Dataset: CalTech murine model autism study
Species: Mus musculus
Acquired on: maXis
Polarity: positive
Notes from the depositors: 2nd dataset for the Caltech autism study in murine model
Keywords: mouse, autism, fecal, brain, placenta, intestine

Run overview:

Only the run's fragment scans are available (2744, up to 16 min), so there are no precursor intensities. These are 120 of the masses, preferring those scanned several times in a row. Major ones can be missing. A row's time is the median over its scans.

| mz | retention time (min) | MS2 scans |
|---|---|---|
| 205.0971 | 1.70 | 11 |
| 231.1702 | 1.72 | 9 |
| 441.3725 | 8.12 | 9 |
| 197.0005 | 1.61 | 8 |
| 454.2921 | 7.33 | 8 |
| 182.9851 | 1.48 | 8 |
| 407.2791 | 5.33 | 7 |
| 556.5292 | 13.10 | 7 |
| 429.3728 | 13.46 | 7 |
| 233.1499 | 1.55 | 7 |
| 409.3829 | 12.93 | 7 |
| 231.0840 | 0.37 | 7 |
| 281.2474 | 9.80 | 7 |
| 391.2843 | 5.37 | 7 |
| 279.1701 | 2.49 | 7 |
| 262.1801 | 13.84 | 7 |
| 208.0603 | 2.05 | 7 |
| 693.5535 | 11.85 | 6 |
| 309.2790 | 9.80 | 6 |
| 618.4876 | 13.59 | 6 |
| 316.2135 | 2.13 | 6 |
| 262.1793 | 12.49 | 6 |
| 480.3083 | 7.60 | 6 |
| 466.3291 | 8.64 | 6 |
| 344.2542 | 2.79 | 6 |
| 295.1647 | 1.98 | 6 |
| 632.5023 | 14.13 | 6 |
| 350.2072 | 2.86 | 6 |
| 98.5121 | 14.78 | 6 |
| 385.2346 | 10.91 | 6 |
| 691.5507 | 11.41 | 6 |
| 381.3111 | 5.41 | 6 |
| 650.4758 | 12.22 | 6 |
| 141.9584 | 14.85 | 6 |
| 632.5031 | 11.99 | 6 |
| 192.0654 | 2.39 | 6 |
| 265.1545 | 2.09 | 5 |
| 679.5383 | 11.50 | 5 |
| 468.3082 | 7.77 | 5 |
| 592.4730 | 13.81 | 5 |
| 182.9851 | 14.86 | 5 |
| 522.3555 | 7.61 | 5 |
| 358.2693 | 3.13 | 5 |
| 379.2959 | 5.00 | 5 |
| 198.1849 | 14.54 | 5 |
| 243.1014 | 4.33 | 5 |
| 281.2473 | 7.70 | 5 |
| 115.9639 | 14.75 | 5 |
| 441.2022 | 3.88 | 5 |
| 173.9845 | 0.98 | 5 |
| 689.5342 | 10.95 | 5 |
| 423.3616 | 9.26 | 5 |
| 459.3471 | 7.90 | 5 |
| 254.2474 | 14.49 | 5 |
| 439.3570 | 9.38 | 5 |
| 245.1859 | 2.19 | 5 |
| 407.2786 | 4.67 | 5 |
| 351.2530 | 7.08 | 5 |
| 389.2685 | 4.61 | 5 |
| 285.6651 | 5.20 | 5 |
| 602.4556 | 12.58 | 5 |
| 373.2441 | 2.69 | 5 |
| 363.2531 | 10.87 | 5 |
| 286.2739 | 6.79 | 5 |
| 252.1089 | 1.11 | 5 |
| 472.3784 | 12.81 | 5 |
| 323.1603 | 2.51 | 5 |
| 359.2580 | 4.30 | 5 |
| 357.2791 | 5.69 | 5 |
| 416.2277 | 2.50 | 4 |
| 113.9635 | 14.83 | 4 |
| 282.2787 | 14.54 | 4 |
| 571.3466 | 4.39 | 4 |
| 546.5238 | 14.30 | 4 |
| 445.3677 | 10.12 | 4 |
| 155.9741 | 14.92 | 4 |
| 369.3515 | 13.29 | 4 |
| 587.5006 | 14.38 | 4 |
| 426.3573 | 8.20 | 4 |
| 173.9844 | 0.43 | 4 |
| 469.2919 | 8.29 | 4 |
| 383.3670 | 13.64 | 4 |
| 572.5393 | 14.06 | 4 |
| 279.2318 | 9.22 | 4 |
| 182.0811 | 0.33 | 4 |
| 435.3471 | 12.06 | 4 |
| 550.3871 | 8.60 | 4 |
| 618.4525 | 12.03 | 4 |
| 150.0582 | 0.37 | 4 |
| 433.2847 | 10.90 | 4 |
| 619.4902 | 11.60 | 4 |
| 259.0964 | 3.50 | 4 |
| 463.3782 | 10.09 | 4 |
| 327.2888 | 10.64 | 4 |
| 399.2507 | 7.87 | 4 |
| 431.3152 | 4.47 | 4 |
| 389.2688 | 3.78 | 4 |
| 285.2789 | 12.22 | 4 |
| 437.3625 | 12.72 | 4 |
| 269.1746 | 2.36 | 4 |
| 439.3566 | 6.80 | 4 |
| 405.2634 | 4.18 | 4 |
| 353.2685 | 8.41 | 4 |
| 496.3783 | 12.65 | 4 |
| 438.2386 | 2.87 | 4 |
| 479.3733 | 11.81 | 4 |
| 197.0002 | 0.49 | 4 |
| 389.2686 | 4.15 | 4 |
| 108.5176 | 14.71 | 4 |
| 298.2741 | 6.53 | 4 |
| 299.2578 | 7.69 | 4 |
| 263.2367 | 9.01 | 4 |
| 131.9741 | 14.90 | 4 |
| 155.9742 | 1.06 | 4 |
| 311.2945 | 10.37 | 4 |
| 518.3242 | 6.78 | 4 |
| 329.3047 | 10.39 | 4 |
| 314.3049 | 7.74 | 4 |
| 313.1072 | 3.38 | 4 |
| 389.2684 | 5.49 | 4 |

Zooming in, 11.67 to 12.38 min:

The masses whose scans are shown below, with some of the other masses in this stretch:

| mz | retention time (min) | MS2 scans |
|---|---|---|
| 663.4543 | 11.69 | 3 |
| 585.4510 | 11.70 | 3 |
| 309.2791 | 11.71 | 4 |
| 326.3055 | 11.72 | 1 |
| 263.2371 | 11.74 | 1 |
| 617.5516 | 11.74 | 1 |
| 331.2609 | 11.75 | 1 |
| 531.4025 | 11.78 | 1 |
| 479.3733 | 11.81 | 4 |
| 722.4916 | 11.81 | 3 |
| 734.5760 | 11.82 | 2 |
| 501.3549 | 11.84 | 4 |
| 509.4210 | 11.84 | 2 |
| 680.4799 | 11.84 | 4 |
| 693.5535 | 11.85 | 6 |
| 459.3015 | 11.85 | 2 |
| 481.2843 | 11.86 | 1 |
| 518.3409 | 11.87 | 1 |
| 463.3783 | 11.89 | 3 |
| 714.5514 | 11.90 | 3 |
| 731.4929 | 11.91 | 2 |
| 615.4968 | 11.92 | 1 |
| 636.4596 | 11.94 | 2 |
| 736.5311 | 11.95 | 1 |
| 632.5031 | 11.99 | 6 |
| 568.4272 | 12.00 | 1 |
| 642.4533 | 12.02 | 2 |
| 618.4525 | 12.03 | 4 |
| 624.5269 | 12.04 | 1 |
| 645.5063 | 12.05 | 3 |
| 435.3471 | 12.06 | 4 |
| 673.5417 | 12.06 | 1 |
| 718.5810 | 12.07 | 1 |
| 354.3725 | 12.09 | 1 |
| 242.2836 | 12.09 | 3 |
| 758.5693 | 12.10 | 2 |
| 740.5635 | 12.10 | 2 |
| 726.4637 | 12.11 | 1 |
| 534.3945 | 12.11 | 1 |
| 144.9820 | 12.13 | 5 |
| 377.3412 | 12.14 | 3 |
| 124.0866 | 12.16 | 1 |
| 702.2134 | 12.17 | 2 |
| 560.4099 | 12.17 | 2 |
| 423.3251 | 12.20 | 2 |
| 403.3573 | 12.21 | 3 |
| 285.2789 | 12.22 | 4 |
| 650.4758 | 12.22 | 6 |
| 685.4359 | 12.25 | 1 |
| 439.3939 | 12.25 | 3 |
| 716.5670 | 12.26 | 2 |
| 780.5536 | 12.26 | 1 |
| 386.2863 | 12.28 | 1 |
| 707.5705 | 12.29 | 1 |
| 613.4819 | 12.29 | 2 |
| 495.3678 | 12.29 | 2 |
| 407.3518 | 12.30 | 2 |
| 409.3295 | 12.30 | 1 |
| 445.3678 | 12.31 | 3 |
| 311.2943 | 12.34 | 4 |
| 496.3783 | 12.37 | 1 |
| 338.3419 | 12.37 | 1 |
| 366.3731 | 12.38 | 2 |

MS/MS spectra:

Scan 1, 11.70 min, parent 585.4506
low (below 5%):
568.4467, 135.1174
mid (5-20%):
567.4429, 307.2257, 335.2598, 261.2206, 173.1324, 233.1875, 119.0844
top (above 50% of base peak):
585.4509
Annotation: The ion is C37H61O5+.

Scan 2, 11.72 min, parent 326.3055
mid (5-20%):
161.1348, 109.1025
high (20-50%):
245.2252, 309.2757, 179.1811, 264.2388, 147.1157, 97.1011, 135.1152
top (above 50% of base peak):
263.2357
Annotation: The ion is C20H40NO2+. This scan alone may not settle the call.

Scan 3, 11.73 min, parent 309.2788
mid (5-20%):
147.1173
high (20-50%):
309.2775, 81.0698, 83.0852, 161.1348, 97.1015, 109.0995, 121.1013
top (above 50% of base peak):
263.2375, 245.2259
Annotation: The ion is C20H37O2+. Likely class: Fatty Acyls.
Fragment ions: 81.0698: C6H9+ | 83.0852: C6H11+ | 97.1015: C7H13+ | 121.1013: C9H13+ | 147.1173: C11H15+ | 245.2259: C18H29+ | 263.2375: C18H31O+ (loss of C2H6O) | 309.2775: precursor

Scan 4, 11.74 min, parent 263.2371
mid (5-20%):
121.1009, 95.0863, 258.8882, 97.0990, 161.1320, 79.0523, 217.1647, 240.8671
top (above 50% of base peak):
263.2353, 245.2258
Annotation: The ion is C18H31O+.
Fragment ions: 95.0863: C7H11+ | 121.1009: C9H13+ | 161.1320: C12H17+ | 245.2258: C18H29+ (loss of H2O) | 263.2353: precursor

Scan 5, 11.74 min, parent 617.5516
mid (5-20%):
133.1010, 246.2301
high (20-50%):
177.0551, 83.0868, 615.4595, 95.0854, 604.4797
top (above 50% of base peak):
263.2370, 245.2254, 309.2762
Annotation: A weak lead: FA 18:2 ethyl ester, C20H36O2, [2M+H]+. Another ion of the same compound would help confirm this.
Fragment ions: 95.0854: C7H11+ | 133.1010: C10H13+ | 177.0551: C10H9O3+ | 245.2254: C18H29+ | 263.2370: C18H31O+

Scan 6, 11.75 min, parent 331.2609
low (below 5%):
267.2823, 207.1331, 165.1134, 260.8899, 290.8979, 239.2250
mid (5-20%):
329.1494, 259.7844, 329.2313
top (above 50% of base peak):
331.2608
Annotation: Appears at about the same time as scan 5, and together they fit one molecule, C20H36O2, as [2M+H]+ there and [M+Na]+ here. That would make the ion C20H36NaO2+.

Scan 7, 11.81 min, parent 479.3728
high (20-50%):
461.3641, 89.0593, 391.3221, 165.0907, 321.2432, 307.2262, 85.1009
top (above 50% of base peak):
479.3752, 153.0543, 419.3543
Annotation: Ion C29H51O5+, likely [M+H]+ of C29H50O5; structure open.

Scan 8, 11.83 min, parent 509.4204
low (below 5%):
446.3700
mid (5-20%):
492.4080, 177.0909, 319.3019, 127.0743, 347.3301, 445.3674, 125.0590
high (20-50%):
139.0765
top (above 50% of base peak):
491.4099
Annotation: Ion formula probably C31H57O5+. This scan alone may not settle the call.
Fragment ions: 125.0590: C7H9O2+ | 127.0743: C7H11O2+ | 177.0909: C11H13O2+ | 347.3301: C24H43O+ | 445.3674: C29H49O3+ | 491.4099: C31H55O4+ (loss of H2O)

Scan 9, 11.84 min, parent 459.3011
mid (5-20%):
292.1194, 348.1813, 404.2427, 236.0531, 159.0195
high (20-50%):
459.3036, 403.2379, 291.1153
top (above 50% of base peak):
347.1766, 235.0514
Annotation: Ion C28H44O3P+, likely [M+H]+ of C28H43O3P; structure open. Likely class: Benzene and substituted derivatives. This scan alone may not settle the call.
Fragment ions: 159.0195: C6H8O3P+ | 235.0514: C12H12O3P+ | 347.1766: C20H28O3P+ | 459.3036: precursor
Candidates for C28H43O3P [M+H]+, with the chance of each: bis(2,4-ditert-butylphenyl) hydrogen phosphite, CC(C)(C)c1ccc(OP(O)Oc2ccc(C(C)(C)C)cc2C(C)(C)C)c(C(C)(C)C)c1 (43%) | bis(2,6-ditert-butylphenyl) hydrogen phosphite, CC(C)(C)c1cccc(C(C)(C)C)c1OP(O)Oc1c(C(C)(C)C)cccc1C(C)(C)C (3%) | none of these (54%)

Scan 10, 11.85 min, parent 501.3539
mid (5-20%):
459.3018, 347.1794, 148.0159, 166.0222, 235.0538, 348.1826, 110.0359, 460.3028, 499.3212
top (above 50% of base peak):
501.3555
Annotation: Appears at about the same time as scan 7, and together they fit one molecule, C29H50O5, as [M+H]+ there and [M+Na]+ here. The ion is then C29H50NaO5+.

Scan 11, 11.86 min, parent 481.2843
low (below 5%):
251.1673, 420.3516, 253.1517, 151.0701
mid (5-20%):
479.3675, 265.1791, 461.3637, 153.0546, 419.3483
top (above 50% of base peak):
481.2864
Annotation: Appears at about the same time as scan 9, and together they fit one molecule, C28H43O3P, as [M+H]+ there and [M+Na]+ here. So this ion is probably C28H43NaO3P+.

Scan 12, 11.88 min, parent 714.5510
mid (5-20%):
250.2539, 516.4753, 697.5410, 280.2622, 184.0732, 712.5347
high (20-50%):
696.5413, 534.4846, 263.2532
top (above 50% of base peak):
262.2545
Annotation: The ion is C40H76NO9+. This scan alone may not settle the call.

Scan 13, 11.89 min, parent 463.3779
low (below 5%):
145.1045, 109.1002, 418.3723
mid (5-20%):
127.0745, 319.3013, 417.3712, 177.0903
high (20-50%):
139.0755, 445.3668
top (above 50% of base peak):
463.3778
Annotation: The ion is C29H51O4+.
Fragment ions: 109.1002: C8H13+ | 127.0745: C7H11O2+ | 139.0755: C8H11O2+ | 177.0903: C11H13O2+ | 417.3712: C28H49O2+ (loss of CH2O2) | 445.3668: C29H49O3+ (loss of H2O) | 463.3778: precursor
Candidates for C29H50O4 [M+H]+, with the chance of each: Alpha-Tocospiro A, CC(=O)C1(O)C(C)=C(C)C(=O)C12CCC(C)(CCCC(C)CCCC(C)CCCC(C)C)O2 (31%) | CC(=O)C12OC(C)(CCCC(C)CCCC(C)CCCC(C)C)CCC1(O)C(=O)C(C)=C2C (12%) | CC1=C2CCC(C)(CCCC(C)CCCC(C)CCCC(C)C)OC23OC3(C)C(C)(O)C1=O (9%) | CC1=C(C)C(=O)C2(CCC(C)(CCCC(C)CCCC(C)CCCC(C)C)O2)C(C)(O)C1=O (5%) | none of these (43%)

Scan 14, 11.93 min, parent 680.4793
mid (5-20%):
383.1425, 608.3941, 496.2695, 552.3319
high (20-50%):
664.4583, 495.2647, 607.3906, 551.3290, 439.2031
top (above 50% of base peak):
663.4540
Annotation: Likely Tris(2,4-di-tert-butylphenyl)phosphate, CC(C)(C)c1ccc(OP(=O)(Oc2ccc(C(C)(C)C)cc2C(C)(C)C)Oc2ccc(C(C)(C)C)cc2C(C)(C)C)c(C(C)(C)C)c1 or a close isomer (C42H63O4P, [M+NH4]+).
Fragment ions: 439.2031: C26H32O4P+ | 495.2647: C30H40O4P+ | 551.3290: C34H48O4P+ | 607.3906: C38H56O4P+ (loss of C4H11N) | 663.4540: C42H64O4P+ (loss of NH3)
Candidates for C42H63O4P [M+NH4]+, with the chance of each: Tris(2,4-di-tert-butylphenyl)phosphate, CC(C)(C)c1ccc(OP(=O)(Oc2ccc(C(C)(C)C)cc2C(C)(C)C)Oc2ccc(C(C)(C)C)cc2C(C)(C)C)c(C(C)(C)C)c1 (39%) | none of these (61%)

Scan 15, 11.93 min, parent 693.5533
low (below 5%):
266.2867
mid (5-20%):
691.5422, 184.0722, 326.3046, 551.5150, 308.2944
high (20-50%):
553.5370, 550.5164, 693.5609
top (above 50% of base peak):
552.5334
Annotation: The ion is C37H78N2O7P+. Likely class: Organic phosphoric acids and derivatives.
Fragment ions: 184.0722: C5H15NO4P+ | 308.2944: C20H38NO+ | 326.3046: C20H40NO2+ | 551.5150: C34H67N2O3+ | 552.5334: C35H70NO3+ | 693.5609: precursor

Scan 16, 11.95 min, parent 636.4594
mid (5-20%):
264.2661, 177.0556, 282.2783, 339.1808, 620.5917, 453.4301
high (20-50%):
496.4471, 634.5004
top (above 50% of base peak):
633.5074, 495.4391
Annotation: Fragments are those of a phosphatidylethanolamine. Mass fits PE 28:0, C33H66NO8P, as [M+H]+.
Fragment ions: 282.2783: C18H36NO+ | 453.4301: C29H57O3+ | 495.4391: C31H59O4+

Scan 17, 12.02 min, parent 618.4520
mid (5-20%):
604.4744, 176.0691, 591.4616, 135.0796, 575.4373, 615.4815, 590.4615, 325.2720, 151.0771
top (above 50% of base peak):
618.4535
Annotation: No confident formula. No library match.

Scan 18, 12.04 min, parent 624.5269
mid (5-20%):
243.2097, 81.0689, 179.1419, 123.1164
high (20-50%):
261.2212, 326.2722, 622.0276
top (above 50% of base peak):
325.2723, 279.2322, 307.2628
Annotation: Ion formula probably C38H71O6+. What was isolated is the M+1 isotope of that ion.

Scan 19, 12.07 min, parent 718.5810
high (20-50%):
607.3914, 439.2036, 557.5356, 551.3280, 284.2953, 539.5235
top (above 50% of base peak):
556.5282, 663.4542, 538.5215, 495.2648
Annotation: [M+H]+ of HexCer 34:0;O3, C40H79NO9.

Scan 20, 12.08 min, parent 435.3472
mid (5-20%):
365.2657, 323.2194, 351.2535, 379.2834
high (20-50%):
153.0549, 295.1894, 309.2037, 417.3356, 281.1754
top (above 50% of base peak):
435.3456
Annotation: Ion formula probably C27H47O4+.

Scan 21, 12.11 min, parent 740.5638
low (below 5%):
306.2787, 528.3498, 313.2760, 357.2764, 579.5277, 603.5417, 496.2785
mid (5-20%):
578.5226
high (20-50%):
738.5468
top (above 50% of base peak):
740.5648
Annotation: Elutes with scan 19, and the two masses fit one molecule, C40H79NO9, as [M+H]+ there and [M+Na]+ here. The ion is then C40H79NNaO9+.

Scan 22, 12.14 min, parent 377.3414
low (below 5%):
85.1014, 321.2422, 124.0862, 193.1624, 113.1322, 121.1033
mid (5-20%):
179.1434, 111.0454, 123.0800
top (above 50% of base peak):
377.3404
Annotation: Ion C25H45O2+, likely [M+H]+ of C25H44O2; structure open.
Fragment ions: 85.1014: C6H13+ | 113.1322: C8H17+ | 123.0800: C8H11O+ | 179.1434: C12H19O+ | 377.3404: precursor
Candidates for C25H44O2 [M+H]+, with the chance of each: 4-nonadecoxyphenol, CCCCCCCCCCCCCCCCCCCOc1ccc(O)cc1 (31%) | 3-nonadecoxyphenol, CCCCCCCCCCCCCCCCCCCOc1cccc(O)c1 (16%) | 5-butyl-1-ethoxy-5-(2-undecoxyethenyl)cyclohexa-1,3-diene, CCCCCCCCCCCOC=CC1(CCCC)C=CC=C(OCC)C1 (5%) | none of these (48%)

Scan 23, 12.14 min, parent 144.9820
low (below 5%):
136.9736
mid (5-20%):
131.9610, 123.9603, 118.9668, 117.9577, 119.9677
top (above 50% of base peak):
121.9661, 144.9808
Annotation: Reads as inorganic or metal-containing ion.

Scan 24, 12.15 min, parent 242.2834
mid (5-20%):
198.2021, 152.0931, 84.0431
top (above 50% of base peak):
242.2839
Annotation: Ion formula probably C16H36N+. This scan alone may not settle the call.

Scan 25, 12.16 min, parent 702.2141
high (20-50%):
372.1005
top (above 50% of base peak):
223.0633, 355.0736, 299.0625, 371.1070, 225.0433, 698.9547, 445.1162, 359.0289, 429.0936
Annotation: Reads as siloxane background ion.

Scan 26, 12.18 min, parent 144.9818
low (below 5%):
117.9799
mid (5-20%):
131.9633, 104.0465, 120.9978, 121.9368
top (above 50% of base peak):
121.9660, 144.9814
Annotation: Reads as inorganic or metal-containing ion.

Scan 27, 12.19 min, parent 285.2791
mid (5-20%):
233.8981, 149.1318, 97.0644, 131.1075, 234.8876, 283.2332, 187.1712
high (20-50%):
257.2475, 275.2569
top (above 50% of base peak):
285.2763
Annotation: Mass differences fit C2H4 to 257.2475. No confident formula. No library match.

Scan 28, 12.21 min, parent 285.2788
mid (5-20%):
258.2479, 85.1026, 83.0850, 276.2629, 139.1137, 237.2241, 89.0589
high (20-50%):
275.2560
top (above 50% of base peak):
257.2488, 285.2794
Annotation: The ion is C18H37O2+.

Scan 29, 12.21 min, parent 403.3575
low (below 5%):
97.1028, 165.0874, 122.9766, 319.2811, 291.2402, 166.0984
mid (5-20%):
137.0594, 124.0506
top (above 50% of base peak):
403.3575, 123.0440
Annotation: The ion is C27H47O2+. This scan alone may not settle the call.
Fragment ions: 123.0440: C7H7O2+ | 137.0594: C8H9O2+ | 403.3575: precursor
Candidates for C27H46O2 [M+H]+, with the chance of each: icosyl benzoate, CCCCCCCCCCCCCCCCCCCCOC(=O)c1ccccc1 (12%) | 2-octyldodecyl benzoate, CCCCCCCCCCC(CCCCCCCC)COC(=O)c1ccccc1 (3%) | none of these (85%)

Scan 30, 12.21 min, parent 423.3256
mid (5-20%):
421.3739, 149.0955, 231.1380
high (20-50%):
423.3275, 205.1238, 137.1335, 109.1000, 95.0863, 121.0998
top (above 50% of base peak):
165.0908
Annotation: The ion is C29H43O2+. This scan alone may not settle the call.

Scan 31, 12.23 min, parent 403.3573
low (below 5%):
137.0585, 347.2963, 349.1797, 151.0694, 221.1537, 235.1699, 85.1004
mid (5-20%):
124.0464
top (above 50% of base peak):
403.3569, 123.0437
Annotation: The ion is C27H47O2+. This scan alone may not settle the call.
Fragment ions: 123.0437: C7H7O2+
Candidates for C27H46O2 [M+H]+, with the chance of each: icosyl benzoate, CCCCCCCCCCCCCCCCCCCCOC(=O)c1ccccc1 (12%) | 2-octyldodecyl benzoate, CCCCCCCCCCC(CCCCCCCC)COC(=O)c1ccccc1 (3%) | none of these (85%)

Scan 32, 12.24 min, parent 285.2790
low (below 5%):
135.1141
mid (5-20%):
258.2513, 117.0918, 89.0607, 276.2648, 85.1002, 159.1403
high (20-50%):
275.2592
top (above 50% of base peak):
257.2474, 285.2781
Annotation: Tentatively ethyl hexadecanoate, CCCCCCCCCCCCCCCC(=O)OCC or a related isomer (C18H36O2, [M+H]+). This scan alone may not settle the call.
Fragment ions: 85.1002: C6H13+ | 117.0918: C6H13O2+ | 257.2474: C16H33O2+ (loss of C2H4) | 285.2781: precursor

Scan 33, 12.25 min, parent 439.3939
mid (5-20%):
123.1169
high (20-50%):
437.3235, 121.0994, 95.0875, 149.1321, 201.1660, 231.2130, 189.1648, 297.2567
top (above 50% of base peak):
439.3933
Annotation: The ion is C31H51O+. This scan alone may not settle the call.

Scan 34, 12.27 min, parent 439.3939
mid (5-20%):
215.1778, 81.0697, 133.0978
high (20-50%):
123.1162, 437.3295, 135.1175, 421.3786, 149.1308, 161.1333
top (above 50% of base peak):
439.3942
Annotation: Ion formula probably C31H51O+.

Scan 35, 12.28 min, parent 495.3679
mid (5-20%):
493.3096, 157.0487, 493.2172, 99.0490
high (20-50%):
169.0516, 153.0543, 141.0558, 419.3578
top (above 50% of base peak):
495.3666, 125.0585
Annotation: Ion formula probably C29H51O6+. This scan alone may not settle the call.

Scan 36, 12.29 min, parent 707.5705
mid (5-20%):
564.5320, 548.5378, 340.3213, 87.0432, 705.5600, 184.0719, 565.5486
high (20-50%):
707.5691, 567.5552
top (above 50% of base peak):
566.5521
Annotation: The ion is C38H80N2O7P+.

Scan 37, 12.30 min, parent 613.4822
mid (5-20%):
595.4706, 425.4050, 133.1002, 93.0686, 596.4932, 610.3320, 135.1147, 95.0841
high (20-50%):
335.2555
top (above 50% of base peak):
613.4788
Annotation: The ion is C39H65O5+.

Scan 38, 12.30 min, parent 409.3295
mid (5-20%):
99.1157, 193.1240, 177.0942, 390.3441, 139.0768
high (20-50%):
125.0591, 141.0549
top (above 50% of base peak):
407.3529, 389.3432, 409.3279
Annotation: Small ions: 141.0549 C7H9O3+, 125.0591 C7H9O2+. No confident formula. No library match.

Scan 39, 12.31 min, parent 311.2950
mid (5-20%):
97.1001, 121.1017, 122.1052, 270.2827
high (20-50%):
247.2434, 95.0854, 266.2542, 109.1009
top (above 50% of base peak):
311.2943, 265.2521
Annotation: Ion C20H39O2+, likely [M+H]+ of C20H38O2; structure open.

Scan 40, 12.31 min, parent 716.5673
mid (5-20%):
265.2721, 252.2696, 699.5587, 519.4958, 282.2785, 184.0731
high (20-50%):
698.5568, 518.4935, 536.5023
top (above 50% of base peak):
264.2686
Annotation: Ion C40H78NO9+, likely [M+H]+ of C40H77NO9; structure open. Likely class: Sphingolipids.
Fragment ions: 264.2686: C18H34N+ | 282.2785: C18H36NO+ | 518.4935: C34H64NO2+ | 536.5023: C34H66NO3+ | 698.5568: C40H76NO8+ (loss of H2O)

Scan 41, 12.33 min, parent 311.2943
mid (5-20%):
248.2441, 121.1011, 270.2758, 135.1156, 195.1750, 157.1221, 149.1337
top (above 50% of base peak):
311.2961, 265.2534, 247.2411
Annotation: Mass differences fit C2H6O to 265.2534. Small ions: 157.1221 C9H17O2+. No confident formula. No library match.

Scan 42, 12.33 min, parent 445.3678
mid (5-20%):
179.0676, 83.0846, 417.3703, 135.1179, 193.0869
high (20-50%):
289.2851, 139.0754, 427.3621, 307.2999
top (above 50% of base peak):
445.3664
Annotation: Ion formula probably C29H49O3+.

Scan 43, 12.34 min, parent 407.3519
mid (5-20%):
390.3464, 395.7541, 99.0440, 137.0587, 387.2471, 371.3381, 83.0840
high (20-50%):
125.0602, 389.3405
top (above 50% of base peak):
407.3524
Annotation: Ion C26H47O3+, likely [M+H]+ of C26H46O3; structure open.
Fragment ions: 99.0440: C5H7O2+ | 125.0602: C7H9O2+ | 137.0587: C8H9O2+ | 389.3405: C26H45O2+ (loss of H2O) | 407.3524: precursor
Candidates for C26H46O3 [M+H]+, with the chance of each: 2-heptadecyl-4-hydroxy-2,3,4,6,7,8-hexahydrochromen-5-one, CCCCCCCCCCCCCCCCCC1CC(O)C2=C(CCCC2=O)O1 (38%) | CCC1C(O)C2C(C)CCC(C(C)CCC(=O)O)CCCC2C2(C)CCCCC12 (3%) | none of these (59%)

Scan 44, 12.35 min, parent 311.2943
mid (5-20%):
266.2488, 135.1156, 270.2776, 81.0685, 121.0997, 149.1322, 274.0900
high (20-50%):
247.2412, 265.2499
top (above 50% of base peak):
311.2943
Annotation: Likely the lipid FA 18:1 ethyl ester (C20H38O2, [M+H]+).

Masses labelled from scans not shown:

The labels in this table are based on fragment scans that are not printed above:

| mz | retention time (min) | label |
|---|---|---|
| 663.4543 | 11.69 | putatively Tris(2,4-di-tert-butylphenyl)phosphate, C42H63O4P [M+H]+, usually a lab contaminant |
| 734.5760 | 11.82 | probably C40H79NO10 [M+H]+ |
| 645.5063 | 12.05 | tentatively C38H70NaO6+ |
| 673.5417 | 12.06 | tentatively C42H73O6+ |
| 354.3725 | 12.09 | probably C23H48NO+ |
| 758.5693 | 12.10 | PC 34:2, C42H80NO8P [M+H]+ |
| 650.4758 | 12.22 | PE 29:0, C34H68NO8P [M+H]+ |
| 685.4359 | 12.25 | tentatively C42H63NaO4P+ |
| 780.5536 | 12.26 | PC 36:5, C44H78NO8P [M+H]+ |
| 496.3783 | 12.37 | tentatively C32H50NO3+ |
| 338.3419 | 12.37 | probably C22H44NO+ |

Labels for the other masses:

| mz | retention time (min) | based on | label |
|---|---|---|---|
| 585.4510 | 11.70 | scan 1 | probably C37H61O5+ |
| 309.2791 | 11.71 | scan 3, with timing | probably [M+H]+ of the molecule that gives 617.5516 (tentatively FA 18:2 ethyl ester) |
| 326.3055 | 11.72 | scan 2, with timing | probably [M+NH4]+ of the molecule that gives 617.5516 (tentatively FA 18:2 ethyl ester) |
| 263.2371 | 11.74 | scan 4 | C18H31O+ |
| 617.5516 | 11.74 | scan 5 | tentatively FA 18:2 ethyl ester, C20H36O2 [2M+H]+ |
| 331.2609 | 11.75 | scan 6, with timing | probably [M+Na]+ of the molecule that gives 617.5516 (tentatively FA 18:2 ethyl ester) |
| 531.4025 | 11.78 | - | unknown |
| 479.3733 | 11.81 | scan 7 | probably C29H50O5 [M+H]+ |
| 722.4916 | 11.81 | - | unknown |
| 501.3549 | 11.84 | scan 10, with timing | probably [M+Na]+ of the molecule that gives 479.3733 (C29H50O5) |
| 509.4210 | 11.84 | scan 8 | tentatively C31H57O5+ |
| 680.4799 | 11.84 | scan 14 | likely Tris(2,4-di-tert-butylphenyl)phosphate or an isomer, C42H63O4P [M+NH4]+, usually a lab contaminant |
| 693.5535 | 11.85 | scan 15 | C37H78N2O7P+ |
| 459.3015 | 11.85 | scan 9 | probably C28H43O3P [M+H]+ |
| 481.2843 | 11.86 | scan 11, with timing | probably [M+Na]+ of the molecule that gives 459.3015 (C28H43O3P) |
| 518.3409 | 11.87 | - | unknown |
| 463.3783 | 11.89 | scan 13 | C29H51O4+ |
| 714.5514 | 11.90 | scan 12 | probably C40H76NO9+ |
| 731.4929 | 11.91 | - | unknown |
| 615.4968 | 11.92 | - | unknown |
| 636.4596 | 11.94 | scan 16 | PE 28:0, C33H66NO8P [M+H]+ |
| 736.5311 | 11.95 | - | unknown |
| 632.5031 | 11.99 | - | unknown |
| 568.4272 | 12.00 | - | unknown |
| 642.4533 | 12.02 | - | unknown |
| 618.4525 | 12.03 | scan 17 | unknown |
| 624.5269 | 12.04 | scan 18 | perhaps an isotope peak of C38H71O6+ |
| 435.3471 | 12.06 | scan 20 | tentatively C27H47O4+ |
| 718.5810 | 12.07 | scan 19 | likely HexCer 34:0;O3, C40H79NO9 [M+H]+ |
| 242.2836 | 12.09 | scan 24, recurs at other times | tentatively C16H36N+ (perhaps background, or a peak's tail) |
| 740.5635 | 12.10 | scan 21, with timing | probably [M+Na]+ of the molecule that gives 718.5810 (likely HexCer 34:0;O3) |
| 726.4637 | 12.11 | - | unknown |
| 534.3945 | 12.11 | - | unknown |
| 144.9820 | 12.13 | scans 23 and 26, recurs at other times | probably an inorganic or metal-containing ion (perhaps background, or a peak's tail) |
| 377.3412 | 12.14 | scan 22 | probably C25H44O2 [M+H]+ |
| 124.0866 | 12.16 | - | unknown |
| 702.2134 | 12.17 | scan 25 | probably a siloxane background ion |
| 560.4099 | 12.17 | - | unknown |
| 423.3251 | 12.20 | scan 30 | probably C29H43O2+ |
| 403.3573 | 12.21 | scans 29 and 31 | probably C27H47O2+ |
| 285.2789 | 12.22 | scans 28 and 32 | tentatively ethyl hexadecanoate or an isomer, C18H36O2 [M+H]+ |
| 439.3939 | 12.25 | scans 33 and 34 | probably C31H51O+ |
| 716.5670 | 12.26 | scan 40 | probably C40H77NO9 [M+H]+ |
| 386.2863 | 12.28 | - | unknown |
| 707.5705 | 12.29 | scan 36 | probably C38H80N2O7P+ |
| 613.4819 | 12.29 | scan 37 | probably C39H65O5+ |
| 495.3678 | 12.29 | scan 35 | tentatively C29H51O6+ |
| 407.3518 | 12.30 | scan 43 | probably C26H46O3 [M+H]+ |
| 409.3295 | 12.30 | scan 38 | unknown |
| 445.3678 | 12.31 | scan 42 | tentatively C29H49O3+ |
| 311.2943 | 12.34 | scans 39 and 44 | likely FA 18:1 ethyl ester, C20H38O2 [M+H]+ |
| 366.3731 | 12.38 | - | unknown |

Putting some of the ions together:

- At 11.74 min, 4 masses probably come from one molecule, tentatively FA 18:2 ethyl ester (C20H36O2): 617.5516 [2M+H]+, 309.2791 [M+H]+, 331.2609 [M+Na]+ and 326.3055 [M+NH4]+.
- At 11.81 min, 2 masses probably come from one molecule, C29H50O5: 479.3733 [M+H]+ and 501.3549 [M+Na]+.
- At 11.85 min, 2 masses probably come from one molecule, C28H43O3P: 459.3015 [M+H]+ and 481.2843 [M+Na]+.
- At 12.07 min, 2 masses probably come from one molecule, likely HexCer 34:0;O3 (C40H79NO9): 718.5810 [M+H]+ and 740.5635 [M+Na]+.